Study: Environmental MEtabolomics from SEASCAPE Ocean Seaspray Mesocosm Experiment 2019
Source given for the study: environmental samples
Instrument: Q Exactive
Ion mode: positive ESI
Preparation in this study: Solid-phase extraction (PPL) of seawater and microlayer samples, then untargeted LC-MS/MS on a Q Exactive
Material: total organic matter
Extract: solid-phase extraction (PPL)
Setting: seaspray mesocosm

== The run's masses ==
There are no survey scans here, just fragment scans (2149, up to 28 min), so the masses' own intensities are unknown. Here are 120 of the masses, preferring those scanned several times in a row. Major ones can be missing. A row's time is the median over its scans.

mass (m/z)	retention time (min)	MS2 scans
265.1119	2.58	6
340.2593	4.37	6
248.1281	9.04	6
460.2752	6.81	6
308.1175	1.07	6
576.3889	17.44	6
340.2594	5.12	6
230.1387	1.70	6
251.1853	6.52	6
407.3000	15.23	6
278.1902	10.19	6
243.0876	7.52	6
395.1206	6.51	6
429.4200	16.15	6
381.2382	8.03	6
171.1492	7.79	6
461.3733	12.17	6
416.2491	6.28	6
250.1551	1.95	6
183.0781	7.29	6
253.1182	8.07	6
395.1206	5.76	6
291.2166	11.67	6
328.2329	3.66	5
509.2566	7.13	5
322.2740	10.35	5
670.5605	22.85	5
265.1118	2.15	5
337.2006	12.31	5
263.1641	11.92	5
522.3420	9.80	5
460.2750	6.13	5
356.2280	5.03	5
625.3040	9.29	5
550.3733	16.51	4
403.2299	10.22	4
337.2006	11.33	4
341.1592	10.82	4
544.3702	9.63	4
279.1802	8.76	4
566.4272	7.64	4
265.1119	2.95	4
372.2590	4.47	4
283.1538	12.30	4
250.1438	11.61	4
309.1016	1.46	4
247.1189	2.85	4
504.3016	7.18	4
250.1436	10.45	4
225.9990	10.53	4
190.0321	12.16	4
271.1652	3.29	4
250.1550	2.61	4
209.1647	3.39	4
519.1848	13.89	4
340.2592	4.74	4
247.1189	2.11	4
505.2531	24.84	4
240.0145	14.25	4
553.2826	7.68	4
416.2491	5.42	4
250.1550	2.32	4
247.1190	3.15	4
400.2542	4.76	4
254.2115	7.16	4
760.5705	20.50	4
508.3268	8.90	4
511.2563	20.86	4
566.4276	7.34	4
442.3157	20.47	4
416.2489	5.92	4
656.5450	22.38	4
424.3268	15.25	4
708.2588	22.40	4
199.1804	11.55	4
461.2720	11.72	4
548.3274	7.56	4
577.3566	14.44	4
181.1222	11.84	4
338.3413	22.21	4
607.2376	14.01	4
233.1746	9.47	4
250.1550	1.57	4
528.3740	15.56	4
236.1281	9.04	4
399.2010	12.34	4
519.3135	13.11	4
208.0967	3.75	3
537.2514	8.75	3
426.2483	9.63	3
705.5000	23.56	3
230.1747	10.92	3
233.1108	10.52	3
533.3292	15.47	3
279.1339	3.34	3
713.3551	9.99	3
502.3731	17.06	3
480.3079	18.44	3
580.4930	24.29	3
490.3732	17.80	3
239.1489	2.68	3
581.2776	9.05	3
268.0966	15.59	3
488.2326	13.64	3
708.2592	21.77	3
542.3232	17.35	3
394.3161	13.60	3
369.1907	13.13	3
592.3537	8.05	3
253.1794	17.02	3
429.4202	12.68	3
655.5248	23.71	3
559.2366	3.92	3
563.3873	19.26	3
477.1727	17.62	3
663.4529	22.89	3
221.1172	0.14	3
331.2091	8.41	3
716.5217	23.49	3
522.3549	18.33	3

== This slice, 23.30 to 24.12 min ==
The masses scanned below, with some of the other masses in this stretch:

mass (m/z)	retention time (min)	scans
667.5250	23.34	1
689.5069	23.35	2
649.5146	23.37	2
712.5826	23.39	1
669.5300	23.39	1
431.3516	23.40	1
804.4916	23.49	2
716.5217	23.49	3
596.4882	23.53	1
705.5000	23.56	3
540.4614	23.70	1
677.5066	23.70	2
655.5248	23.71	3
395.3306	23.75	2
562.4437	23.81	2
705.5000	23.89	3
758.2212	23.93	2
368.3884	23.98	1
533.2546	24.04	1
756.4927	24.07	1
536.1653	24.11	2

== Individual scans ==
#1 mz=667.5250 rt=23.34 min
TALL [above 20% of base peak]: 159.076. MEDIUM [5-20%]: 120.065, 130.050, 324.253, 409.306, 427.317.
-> Ion C38H71N2O7+, likely [M+H]+ of C38H70N2O7; structure open. Class: Carboxylic acids and derivatives.
Annotated peaks:
- m/z 427.317 C23H43N2O5+
- m/z 409.306 C23H41N2O4+
- m/z 324.253 C19H34NO3+
- m/z 159.076 C6H11N2O3+
- m/z 130.050 C5H8NO3+
- m/z 120.065 C4H10NO3+
Structure candidates for C38H70N2O7 [M+H]+, most likely first:
- COC(=O)C(CO)NC(=O)CNC(=O)CC(CCCCCCCCCCCC(C)C)OC(=O)CCC=CCCCCCCCC(C)C 0.30
- CC(C)CCCCCCCC=CCCC(=O)OC(CCCCCCCCCCCC(C)C)CC(=O)NCC(=O)NC(C(=O)O)C(C)O (in silico) 0.04
- none of these 0.66

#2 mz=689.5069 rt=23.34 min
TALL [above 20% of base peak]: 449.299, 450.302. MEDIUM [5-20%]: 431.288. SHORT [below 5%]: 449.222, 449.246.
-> Elutes with scan 1, and the two masses fit one molecule, C38H70N2O7, as [M+H]+ there and [M+Na]+ here. So this ion is probably C38H70N2NaO7+.
Annotated peaks:
- m/z 431.288 C23H40N2NaO4+

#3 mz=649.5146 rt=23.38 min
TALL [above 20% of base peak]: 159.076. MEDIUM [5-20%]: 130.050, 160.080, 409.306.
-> The ion is C38H69N2O6+. This ion alone may not settle the call.
Annotated peaks:
- m/z 409.306 C23H41N2O4+
- m/z 159.076 C6H11N2O3+
- m/z 130.050 C5H8NO3+

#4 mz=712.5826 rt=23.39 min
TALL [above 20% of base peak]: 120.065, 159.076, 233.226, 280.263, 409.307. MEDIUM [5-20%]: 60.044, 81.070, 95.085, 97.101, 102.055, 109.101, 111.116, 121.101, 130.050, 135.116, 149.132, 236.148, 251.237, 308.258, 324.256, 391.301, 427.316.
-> Formula candidates: C40H78N3O7+ 0.12. Small ions: 159.076 C6H11N2O3+, 149.132 C11H17+, 130.050 C5H8NO3+, 121.101 C9H13+, 120.065 C4H10NO3+, 111.116 C8H15+, 109.101 C8H13+, 102.055 C4H8NO2+, 97.101 C7H13+, 95.085 C7H11+, 81.070 C6H9+, 60.044 C2H6NO+.

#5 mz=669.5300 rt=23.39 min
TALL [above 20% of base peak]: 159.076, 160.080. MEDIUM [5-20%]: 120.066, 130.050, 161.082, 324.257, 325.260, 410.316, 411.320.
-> Small ions: 159.076 C6H11N2O3+, 130.050 C5H8NO3+.

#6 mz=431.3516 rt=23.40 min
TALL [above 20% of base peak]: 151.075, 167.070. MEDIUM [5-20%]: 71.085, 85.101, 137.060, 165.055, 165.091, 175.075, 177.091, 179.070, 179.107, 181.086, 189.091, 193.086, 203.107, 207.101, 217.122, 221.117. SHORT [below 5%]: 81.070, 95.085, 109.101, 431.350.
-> The ion is C28H47O3+. Class: Prenol lipids.
Annotated peaks:
- m/z 431.350 C28H47O3+ (precursor)
- m/z 221.117 C13H17O3+
- m/z 217.122 C14H17O2+
- m/z 207.101 C12H15O3+
- m/z 203.107 C13H15O2+
- m/z 193.086 C11H13O3+
- m/z 189.091 C12H13O2+
- m/z 181.086 C10H13O3+
- m/z 179.107 C11H15O2+
- m/z 179.070 C10H11O3+
- m/z 177.091 C11H13O2+
- m/z 175.075 C11H11O2+
- m/z 167.070 C9H11O3+
- m/z 165.091 C10H13O2+
- m/z 165.055 C9H9O3+
- m/z 151.075 C9H11O2+
- m/z 137.060 C8H9O2+
- m/z 109.101 C8H13+
- m/z 95.085 C7H11+
- m/z 85.101 C6H13+
- m/z 81.070 C6H9+
- m/z 71.085 C5H11+

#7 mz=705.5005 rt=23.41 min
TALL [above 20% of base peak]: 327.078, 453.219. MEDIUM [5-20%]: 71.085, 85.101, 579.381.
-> Ion formula probably C45H70O4P+. Class: Organic phosphoric acids and derivatives.
Annotated peaks:
- m/z 453.219 C27H34O4P+
- m/z 327.078 C18H16O4P+
- m/z 85.101 C6H13+
- m/z 71.085 C5H11+
Structure candidates for C45H69O4P [M+H]+, most likely first:
- tris(2-nonylphenyl) phosphate, CCCCCCCCCc1ccccc1OP(=O)(Oc1ccccc1CCCCCCCCC)Oc1ccccc1CCCCCCCCC 0.09
- tris[2-(7-methyloctyl)phenyl] phosphate, CC(C)CCCCCCc1ccccc1OP(=O)(Oc1ccccc1CCCCCCC(C)C)Oc1ccccc1CCCCCCC(C)C 0.07
- tris(4-nonylphenyl) phosphate, CCCCCCCCCc1ccc(OP(=O)(Oc2ccc(CCCCCCCCC)cc2)Oc2ccc(CCCCCCCCC)cc2)cc1 0.07
- CCCCCCC(C)(C)c1ccc(OP(=O)(Oc2ccc(C(C)(C)CCCCCC)cc2)Oc2ccc(C(C)(C)CCCCCC)cc2)cc1 (in silico) 0.04
- none of these 0.73

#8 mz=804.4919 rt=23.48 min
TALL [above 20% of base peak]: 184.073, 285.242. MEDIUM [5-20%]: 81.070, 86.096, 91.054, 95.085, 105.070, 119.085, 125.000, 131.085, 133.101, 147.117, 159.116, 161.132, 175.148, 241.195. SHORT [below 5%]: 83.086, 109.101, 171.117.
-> Small ions: 161.132 C12H17+, 159.116 C12H15+, 147.117 C11H15+, 133.101 C10H13+, 131.085 C10H11+, 119.085 C9H11+, 105.070 C8H9+, 95.085 C7H11+, 91.054 C7H7+, 86.096 C5H12N+, 81.070 C6H9+.

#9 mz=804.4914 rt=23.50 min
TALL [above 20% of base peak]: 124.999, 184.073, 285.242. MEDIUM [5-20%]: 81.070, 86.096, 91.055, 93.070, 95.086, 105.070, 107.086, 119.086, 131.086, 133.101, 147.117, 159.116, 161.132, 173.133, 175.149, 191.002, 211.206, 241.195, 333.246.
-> Small ions: 173.133 C13H17+, 161.132 C12H17+, 159.116 C12H15+, 147.117 C11H15+, 133.101 C10H13+, 119.086 C9H11+, 107.086 C8H11+, 105.070 C8H9+, 95.086 C7H11+, 93.070 C7H9+, 91.055 C7H7+, 86.096 C5H12N+, 81.070 C6H9+.

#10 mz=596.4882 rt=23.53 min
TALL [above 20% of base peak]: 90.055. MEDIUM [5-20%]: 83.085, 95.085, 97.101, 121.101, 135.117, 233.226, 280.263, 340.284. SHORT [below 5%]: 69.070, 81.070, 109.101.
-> Ion formula probably C35H66NO6+.
Annotated peaks:
- m/z 340.284 C20H38NO3+
- m/z 280.263 C18H34NO+
- m/z 233.226 C17H29+
- m/z 135.117 C10H15+
- m/z 121.101 C9H13+
- m/z 109.101 C8H13+
- m/z 97.101 C7H13+
- m/z 95.085 C7H11+
- m/z 83.085 C6H11+
- m/z 81.070 C6H9+
- m/z 69.070 C5H9+

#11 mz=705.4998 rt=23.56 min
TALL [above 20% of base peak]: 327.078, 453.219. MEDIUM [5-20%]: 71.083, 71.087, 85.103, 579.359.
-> Ion formula probably C45H70O4P+. Class: Organic phosphoric acids and derivatives.
Annotated peaks:
- m/z 579.359 C36H52O4P+
- m/z 453.219 C27H34O4P+
- m/z 327.078 C18H16O4P+
Structure candidates for C45H69O4P [M+H]+, most likely first:
- tris(2-nonylphenyl) phosphate, CCCCCCCCCc1ccccc1OP(=O)(Oc1ccccc1CCCCCCCCC)Oc1ccccc1CCCCCCCCC 0.09
- tris[2-(7-methyloctyl)phenyl] phosphate, CC(C)CCCCCCc1ccccc1OP(=O)(Oc1ccccc1CCCCCCC(C)C)Oc1ccccc1CCCCCCC(C)C 0.07
- tris(4-nonylphenyl) phosphate, CCCCCCCCCc1ccc(OP(=O)(Oc2ccc(CCCCCCCCC)cc2)Oc2ccc(CCCCCCCCC)cc2)cc1 0.07
- CCCCCCC(C)(C)c1ccc(OP(=O)(Oc2ccc(C(C)(C)CCCCCC)cc2)Oc2ccc(C(C)(C)CCCCCC)cc2)cc1 (in silico) 0.04
- none of these 0.73

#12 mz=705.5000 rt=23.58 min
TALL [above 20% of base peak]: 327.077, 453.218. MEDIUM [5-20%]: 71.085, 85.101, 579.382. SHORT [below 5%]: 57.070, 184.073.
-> Ion formula probably C45H70O4P+. Class: Organic phosphoric acids and derivatives.
Annotated peaks:
- m/z 453.218 C27H34O4P+
- m/z 327.077 C18H16O4P+
- m/z 85.101 C6H13+
- m/z 71.085 C5H11+
- m/z 57.070 C4H9+
Structure candidates for C45H69O4P [M+H]+, most likely first:
- tris(2-nonylphenyl) phosphate, CCCCCCCCCc1ccccc1OP(=O)(Oc1ccccc1CCCCCCCCC)Oc1ccccc1CCCCCCCCC 0.09
- tris[2-(7-methyloctyl)phenyl] phosphate, CC(C)CCCCCCc1ccccc1OP(=O)(Oc1ccccc1CCCCCCC(C)C)Oc1ccccc1CCCCCCC(C)C 0.07
- tris(4-nonylphenyl) phosphate, CCCCCCCCCc1ccc(OP(=O)(Oc2ccc(CCCCCCCCC)cc2)Oc2ccc(CCCCCCCCC)cc2)cc1 0.07
- CCCCCCC(C)(C)c1ccc(OP(=O)(Oc2ccc(C(C)(C)CCCCCC)cc2)Oc2ccc(C(C)(C)CCCCCC)cc2)cc1 (in silico) 0.04
- none of these 0.73

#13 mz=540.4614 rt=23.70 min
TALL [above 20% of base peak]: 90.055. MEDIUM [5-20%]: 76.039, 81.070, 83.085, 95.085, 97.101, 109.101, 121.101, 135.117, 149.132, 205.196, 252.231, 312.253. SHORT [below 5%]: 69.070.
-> The ion is C32H62NO5+. Class: Carboxylic acids and derivatives.
Annotated peaks:
- m/z 312.253 C18H34NO3+
- m/z 252.231 C16H30NO+
- m/z 205.196 C15H25+
- m/z 149.132 C11H17+
- m/z 135.117 C10H15+
- m/z 121.101 C9H13+
- m/z 109.101 C8H13+
- m/z 97.101 C7H13+
- m/z 95.085 C7H11+
- m/z 90.055 C3H8NO2+
- m/z 83.085 C6H11+
- m/z 81.070 C6H9+
- m/z 76.039 C2H6NO2+
- m/z 69.070 C5H9+

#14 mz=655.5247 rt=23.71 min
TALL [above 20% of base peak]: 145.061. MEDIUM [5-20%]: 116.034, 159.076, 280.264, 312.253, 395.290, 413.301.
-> Ion C37H71N2O7+, likely [M+H]+ of C37H70N2O7; structure open. Class: Carboxylic acids and derivatives.
Annotated peaks:
- m/z 413.301 C22H41N2O5+
- m/z 395.290 C22H39N2O4+
- m/z 312.253 C18H34NO3+
- m/z 280.264 C18H34NO+
- m/z 159.076 C6H11N2O3+
- m/z 145.061 C5H9N2O3+
- m/z 116.034 C4H6NO3+
Structure candidates for C37H70N2O7 [M+H]+, most likely first:
- CC(C)CCCCCCCCCCCC(=O)OC(CCCCCCCCCCCC(C)C)CC(=O)NCC(=O)NC(CO)C(=O)O 0.49
- NAGlySer 15:0/17:0, CCCCCCCCCCCCCCC(=O)OC(CCCCCCCC)CCCCCCCC(=O)NCC(=O)NC(CO)C(=O)O 0.08
- none of these 0.43

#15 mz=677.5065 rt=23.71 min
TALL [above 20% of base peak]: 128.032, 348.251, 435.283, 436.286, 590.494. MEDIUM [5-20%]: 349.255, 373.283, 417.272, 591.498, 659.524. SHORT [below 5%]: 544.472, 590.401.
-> Elutes with scan 14, and together they fit one molecule, C37H70N2O7, as [M+H]+ there and [M+Na]+ here. So this ion is probably C37H70N2NaO7+.
Annotated peaks:
- m/z 590.401 C32H57NNaO7+ (loss of C5H13N)
- m/z 544.472 C35H62NO3+
- m/z 435.283 C22H40N2NaO5+
- m/z 417.272 C22H38N2NaO4+
- m/z 373.283 C21H38N2NaO2+
- m/z 348.251 C19H35NNaO3+
- m/z 128.032 C3H7NNaO3+
Structure candidates for C37H70N2O7 [M+Na]+, most likely first:
- CC(C)CCCCCCCCCCCC(=O)OC(CCCCCCCCCCCC(C)C)CC(=O)NCC(=O)NC(CO)C(=O)O 0.49
- NAGlySer 15:0/17:0, CCCCCCCCCCCCCCC(=O)OC(CCCCCCCC)CCCCCCCC(=O)NCC(=O)NC(CO)C(=O)O 0.06
- CCCC(C)CCCCCCCCCC(CC(=O)NCC(=O)NC(CO)C(=O)O)OC(=O)CCCCCCCCCCCC(C)C 0.05
- none of these 0.40

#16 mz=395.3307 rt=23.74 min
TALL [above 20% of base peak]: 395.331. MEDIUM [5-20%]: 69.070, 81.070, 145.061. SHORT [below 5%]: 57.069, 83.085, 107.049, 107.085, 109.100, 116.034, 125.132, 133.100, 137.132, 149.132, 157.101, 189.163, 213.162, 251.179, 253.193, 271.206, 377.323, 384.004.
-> Ion formula probably C28H43O+.
Annotated peaks:
- m/z 395.331 C28H43O+ (precursor)
- m/z 271.206 C19H27O+
- m/z 251.179 C19H23+
- m/z 189.163 C14H21+
- m/z 157.101 C12H13+
- m/z 149.132 C11H17+
- m/z 137.132 C10H17+
- m/z 133.100 C10H13+
- m/z 125.132 C9H17+
- m/z 109.100 C8H13+
- m/z 107.085 C8H11+
- m/z 107.049 C7H7O+
- m/z 83.085 C6H11+
- m/z 81.070 C6H9+
- m/z 69.070 C5H9+
- m/z 57.069 C4H9+
Structure candidates for C28H42O [M+H]+, most likely first:
- CC(C)C(C)C=CC(C)C1CCC2C3C(=O)C=C4C=CCCC4(C)C3CCC12C (in silico) 0.09
- CC(C)C(C)C=CC(C)C1CCC2C3C=CC4=CC(=O)CCC4(C)C3CCC12C 0.08
- CC(C)C(C)C=CC(C)C1CCC2C3=CC(=O)C4CC=CCC4(C)C3CCC21C 0.03
- none of these 0.80

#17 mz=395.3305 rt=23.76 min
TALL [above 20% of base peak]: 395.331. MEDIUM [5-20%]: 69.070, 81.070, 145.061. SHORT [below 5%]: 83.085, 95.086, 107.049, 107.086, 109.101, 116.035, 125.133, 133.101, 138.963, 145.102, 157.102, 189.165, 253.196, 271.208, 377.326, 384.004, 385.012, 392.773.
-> Ion formula probably C28H43O+.
Annotated peaks:
- m/z 395.331 C28H43O+ (precursor)
- m/z 253.196 C19H25+
- m/z 157.102 C12H13+
- m/z 145.102 C11H13+
- m/z 133.101 C10H13+
- m/z 125.133 C9H17+
- m/z 109.101 C8H13+
- m/z 107.086 C8H11+
- m/z 107.049 C7H7O+
- m/z 95.086 C7H11+
- m/z 83.085 C6H11+
- m/z 81.070 C6H9+
- m/z 69.070 C5H9+
Structure candidates for C28H42O [M+H]+, most likely first:
- CC(C)C(C)C=CC(C)C1CCC2C3C(=O)C=C4C=CCCC4(C)C3CCC12C (in silico) 0.09
- CC(C)C(C)C=CC(C)C1CCC2C3C=CC4=CC(=O)CCC4(C)C3CCC12C 0.08
- CC(C)C(C)C=CC(C)C1CCC2C3=CC(=O)C4CC=CCC4(C)C3CCC21C 0.03
- none of these 0.80

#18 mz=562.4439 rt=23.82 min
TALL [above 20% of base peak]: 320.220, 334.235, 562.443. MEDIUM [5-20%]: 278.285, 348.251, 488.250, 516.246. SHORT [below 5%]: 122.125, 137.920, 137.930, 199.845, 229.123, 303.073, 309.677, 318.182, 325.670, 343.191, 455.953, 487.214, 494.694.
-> Ion C32H61NNaO5+, likely [M+Na]+ of C32H61NO5; structure open. Class: Carboxylic acids and derivatives. This scan alone may not settle the call.
Annotated peaks:
- m/z 562.443 C32H61NNaO5+ (precursor)
- m/z 348.251 C19H35NNaO3+
- m/z 334.235 C18H33NNaO3+
- m/z 320.220 C17H31NNaO3+
- m/z 278.285 C19H36N+
- m/z 229.123 C15H17O2+
Structure candidates for C32H61NO5 [M+Na]+, most likely first:
- 2-(8-pentadecanoyloxypentadecanoylamino)acetic acid, CCCCCCCCCCCCCCC(=O)OC(CCCCCCC)CCCCCCC(=O)NCC(=O)O 0.11
- 2-(8-tetradecanoyloxyhexadecanoylamino)acetic acid, CCCCCCCCCCCCCC(=O)OC(CCCCCCCC)CCCCCCC(=O)NCC(=O)O 0.06
- CC(C)CCCCCCCCCCCC(=O)OC(CCCCCCCCCC(C)C)CC(=O)NCC(=O)O 0.06
- CC(C)CCCCCCCCCCCC(CC(=O)NCC(=O)O)OC(=O)CCCCCCCCCC(C)C (in silico) 0.04
- CCCCCCCCCCCCCC(=O)OC(CCCCCCCCCCCCC)CC(=O)NCC(=O)O (in silico) 0.03
- none of these 0.70

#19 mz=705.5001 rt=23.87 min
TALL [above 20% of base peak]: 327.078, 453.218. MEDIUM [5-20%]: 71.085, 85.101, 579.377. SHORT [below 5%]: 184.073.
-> Ion formula probably C45H70O4P+. Class: Organic phosphoric acids and derivatives.
Annotated peaks:
- m/z 453.218 C27H34O4P+
- m/z 327.078 C18H16O4P+
- m/z 85.101 C6H13+
- m/z 71.085 C5H11+
Structure candidates for C45H69O4P [M+H]+, most likely first:
- tris(2-nonylphenyl) phosphate, CCCCCCCCCc1ccccc1OP(=O)(Oc1ccccc1CCCCCCCCC)Oc1ccccc1CCCCCCCCC 0.09
- tris[2-(7-methyloctyl)phenyl] phosphate, CC(C)CCCCCCc1ccccc1OP(=O)(Oc1ccccc1CCCCCCC(C)C)Oc1ccccc1CCCCCCC(C)C 0.07
- tris(4-nonylphenyl) phosphate, CCCCCCCCCc1ccc(OP(=O)(Oc2ccc(CCCCCCCCC)cc2)Oc2ccc(CCCCCCCCC)cc2)cc1 0.07
- CCCCCCC(C)(C)c1ccc(OP(=O)(Oc2ccc(C(C)(C)CCCCCC)cc2)Oc2ccc(C(C)(C)CCCCCC)cc2)cc1 (in silico) 0.04
- none of these 0.73

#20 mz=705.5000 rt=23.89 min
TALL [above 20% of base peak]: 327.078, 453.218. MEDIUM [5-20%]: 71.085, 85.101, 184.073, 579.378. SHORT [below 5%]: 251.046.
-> Ion formula probably C45H70O4P+. Class: Organic phosphoric acids and derivatives.
Annotated peaks:
- m/z 453.218 C27H34O4P+
- m/z 327.078 C18H16O4P+
- m/z 251.046 C12H12O4P+
- m/z 85.101 C6H13+
- m/z 71.085 C5H11+
Structure candidates for C45H69O4P [M+H]+, most likely first:
- tris(2-nonylphenyl) phosphate, CCCCCCCCCc1ccccc1OP(=O)(Oc1ccccc1CCCCCCCCC)Oc1ccccc1CCCCCCCCC 0.09
- tris[2-(7-methyloctyl)phenyl] phosphate, CC(C)CCCCCCc1ccccc1OP(=O)(Oc1ccccc1CCCCCCC(C)C)Oc1ccccc1CCCCCCC(C)C 0.07
- tris(4-nonylphenyl) phosphate, CCCCCCCCCc1ccc(OP(=O)(Oc2ccc(CCCCCCCCC)cc2)Oc2ccc(CCCCCCCCC)cc2)cc1 0.07
- CCCCCCC(C)(C)c1ccc(OP(=O)(Oc2ccc(C(C)(C)CCCCCC)cc2)Oc2ccc(C(C)(C)CCCCCC)cc2)cc1 (in silico) 0.04
- none of these 0.73

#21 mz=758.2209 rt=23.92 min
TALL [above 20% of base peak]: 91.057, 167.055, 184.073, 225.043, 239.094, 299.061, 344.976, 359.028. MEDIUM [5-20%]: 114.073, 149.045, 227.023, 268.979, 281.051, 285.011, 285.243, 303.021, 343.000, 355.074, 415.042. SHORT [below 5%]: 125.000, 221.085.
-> Reads as siloxane background ion.

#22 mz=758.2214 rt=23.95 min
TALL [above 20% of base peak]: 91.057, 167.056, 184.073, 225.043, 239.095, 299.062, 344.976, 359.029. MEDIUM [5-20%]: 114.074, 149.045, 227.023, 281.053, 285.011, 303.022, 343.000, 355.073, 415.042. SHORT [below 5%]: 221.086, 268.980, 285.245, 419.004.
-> Reads as siloxane background ion.

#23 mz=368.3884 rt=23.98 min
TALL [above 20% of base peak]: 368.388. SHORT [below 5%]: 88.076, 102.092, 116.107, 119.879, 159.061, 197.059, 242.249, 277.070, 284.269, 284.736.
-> Ion C24H50NO+, likely [M+H]+ of C24H49NO; structure open.
Annotated peaks:
- m/z 368.388 C24H50NO+ (precursor)
- m/z 116.107 C6H14NO+
- m/z 102.092 C5H12NO+
- m/z 88.076 C4H10NO+
Structure candidates for C24H49NO [M+H]+, most likely first:
- N-dodecyldodecanamide, CCCCCCCCCCCCNC(=O)CCCCCCCCCCC 0.14
- 4-icosylmorpholine, CCCCCCCCCCCCCCCCCCCCN1CCOCC1 0.04
- N-ethyldocosanamide, CCCCCCCCCCCCCCCCCCCCCC(=O)NCC 0.04
- N-icosylbutanamide, CCCCCCCCCCCCCCCCCCCCNC(=O)CCC 0.03
- none of these 0.75

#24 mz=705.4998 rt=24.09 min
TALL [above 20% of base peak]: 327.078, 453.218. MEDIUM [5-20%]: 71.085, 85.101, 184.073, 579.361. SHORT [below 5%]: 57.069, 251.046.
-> Ion formula probably C45H70O4P+. Class: Organic phosphoric acids and derivatives.
Annotated peaks:
- m/z 579.361 C36H52O4P+
- m/z 453.218 C27H34O4P+
- m/z 327.078 C18H16O4P+
- m/z 251.046 C12H12O4P+
- m/z 85.101 C6H13+
- m/z 71.085 C5H11+
- m/z 57.069 C4H9+
Structure candidates for C45H69O4P [M+H]+, most likely first:
- tris(2-nonylphenyl) phosphate, CCCCCCCCCc1ccccc1OP(=O)(Oc1ccccc1CCCCCCCCC)Oc1ccccc1CCCCCCCCC 0.09
- tris[2-(7-methyloctyl)phenyl] phosphate, CC(C)CCCCCCc1ccccc1OP(=O)(Oc1ccccc1CCCCCCC(C)C)Oc1ccccc1CCCCCCC(C)C 0.07
- tris(4-nonylphenyl) phosphate, CCCCCCCCCc1ccc(OP(=O)(Oc2ccc(CCCCCCCCC)cc2)Oc2ccc(CCCCCCCCC)cc2)cc1 0.07
- CCCCCCC(C)(C)c1ccc(OP(=O)(Oc2ccc(C(C)(C)CCCCCC)cc2)Oc2ccc(C(C)(C)CCCCCC)cc2)cc1 (in silico) 0.04
- none of these 0.73

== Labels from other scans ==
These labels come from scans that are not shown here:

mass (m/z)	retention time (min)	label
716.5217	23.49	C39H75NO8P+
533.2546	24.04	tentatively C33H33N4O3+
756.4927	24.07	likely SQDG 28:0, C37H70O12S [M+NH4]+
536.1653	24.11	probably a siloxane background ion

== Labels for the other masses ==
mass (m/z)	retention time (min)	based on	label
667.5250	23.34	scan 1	probably C38H70N2O7 [M+H]+
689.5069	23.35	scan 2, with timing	probably [M+Na]+ of the molecule that gives 667.5250 (C38H70N2O7)
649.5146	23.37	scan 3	probably C38H69N2O6+
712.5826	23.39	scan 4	unknown
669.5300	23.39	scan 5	unknown
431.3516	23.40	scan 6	C28H47O3+
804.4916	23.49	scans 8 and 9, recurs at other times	unknown (perhaps background, or a peak's tail)
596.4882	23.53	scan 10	tentatively C35H66NO6+
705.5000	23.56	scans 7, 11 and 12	tentatively C45H70O4P+
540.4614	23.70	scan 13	C32H62NO5+
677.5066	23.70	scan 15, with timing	probably [M+Na]+ of the molecule that gives 655.5248 (C37H70N2O7)
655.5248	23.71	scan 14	probably C37H70N2O7 [M+H]+
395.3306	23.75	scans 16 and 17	tentatively C28H43O+
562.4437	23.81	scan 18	probably C32H61NO5 [M+Na]+
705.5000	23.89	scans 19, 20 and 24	tentatively C45H70O4P+
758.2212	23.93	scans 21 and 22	probably a siloxane background ion
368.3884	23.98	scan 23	probably C24H49NO [M+H]+

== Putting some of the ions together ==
- At 23.34 min, 2 masses probably come from one molecule, C38H70N2O7: 667.5250 [M+H]+ and 689.5069 [M+Na]+.
- At 23.71 min, 2 masses probably come from one molecule, C37H70N2O7: 655.5248 [M+H]+ and 677.5066 [M+Na]+.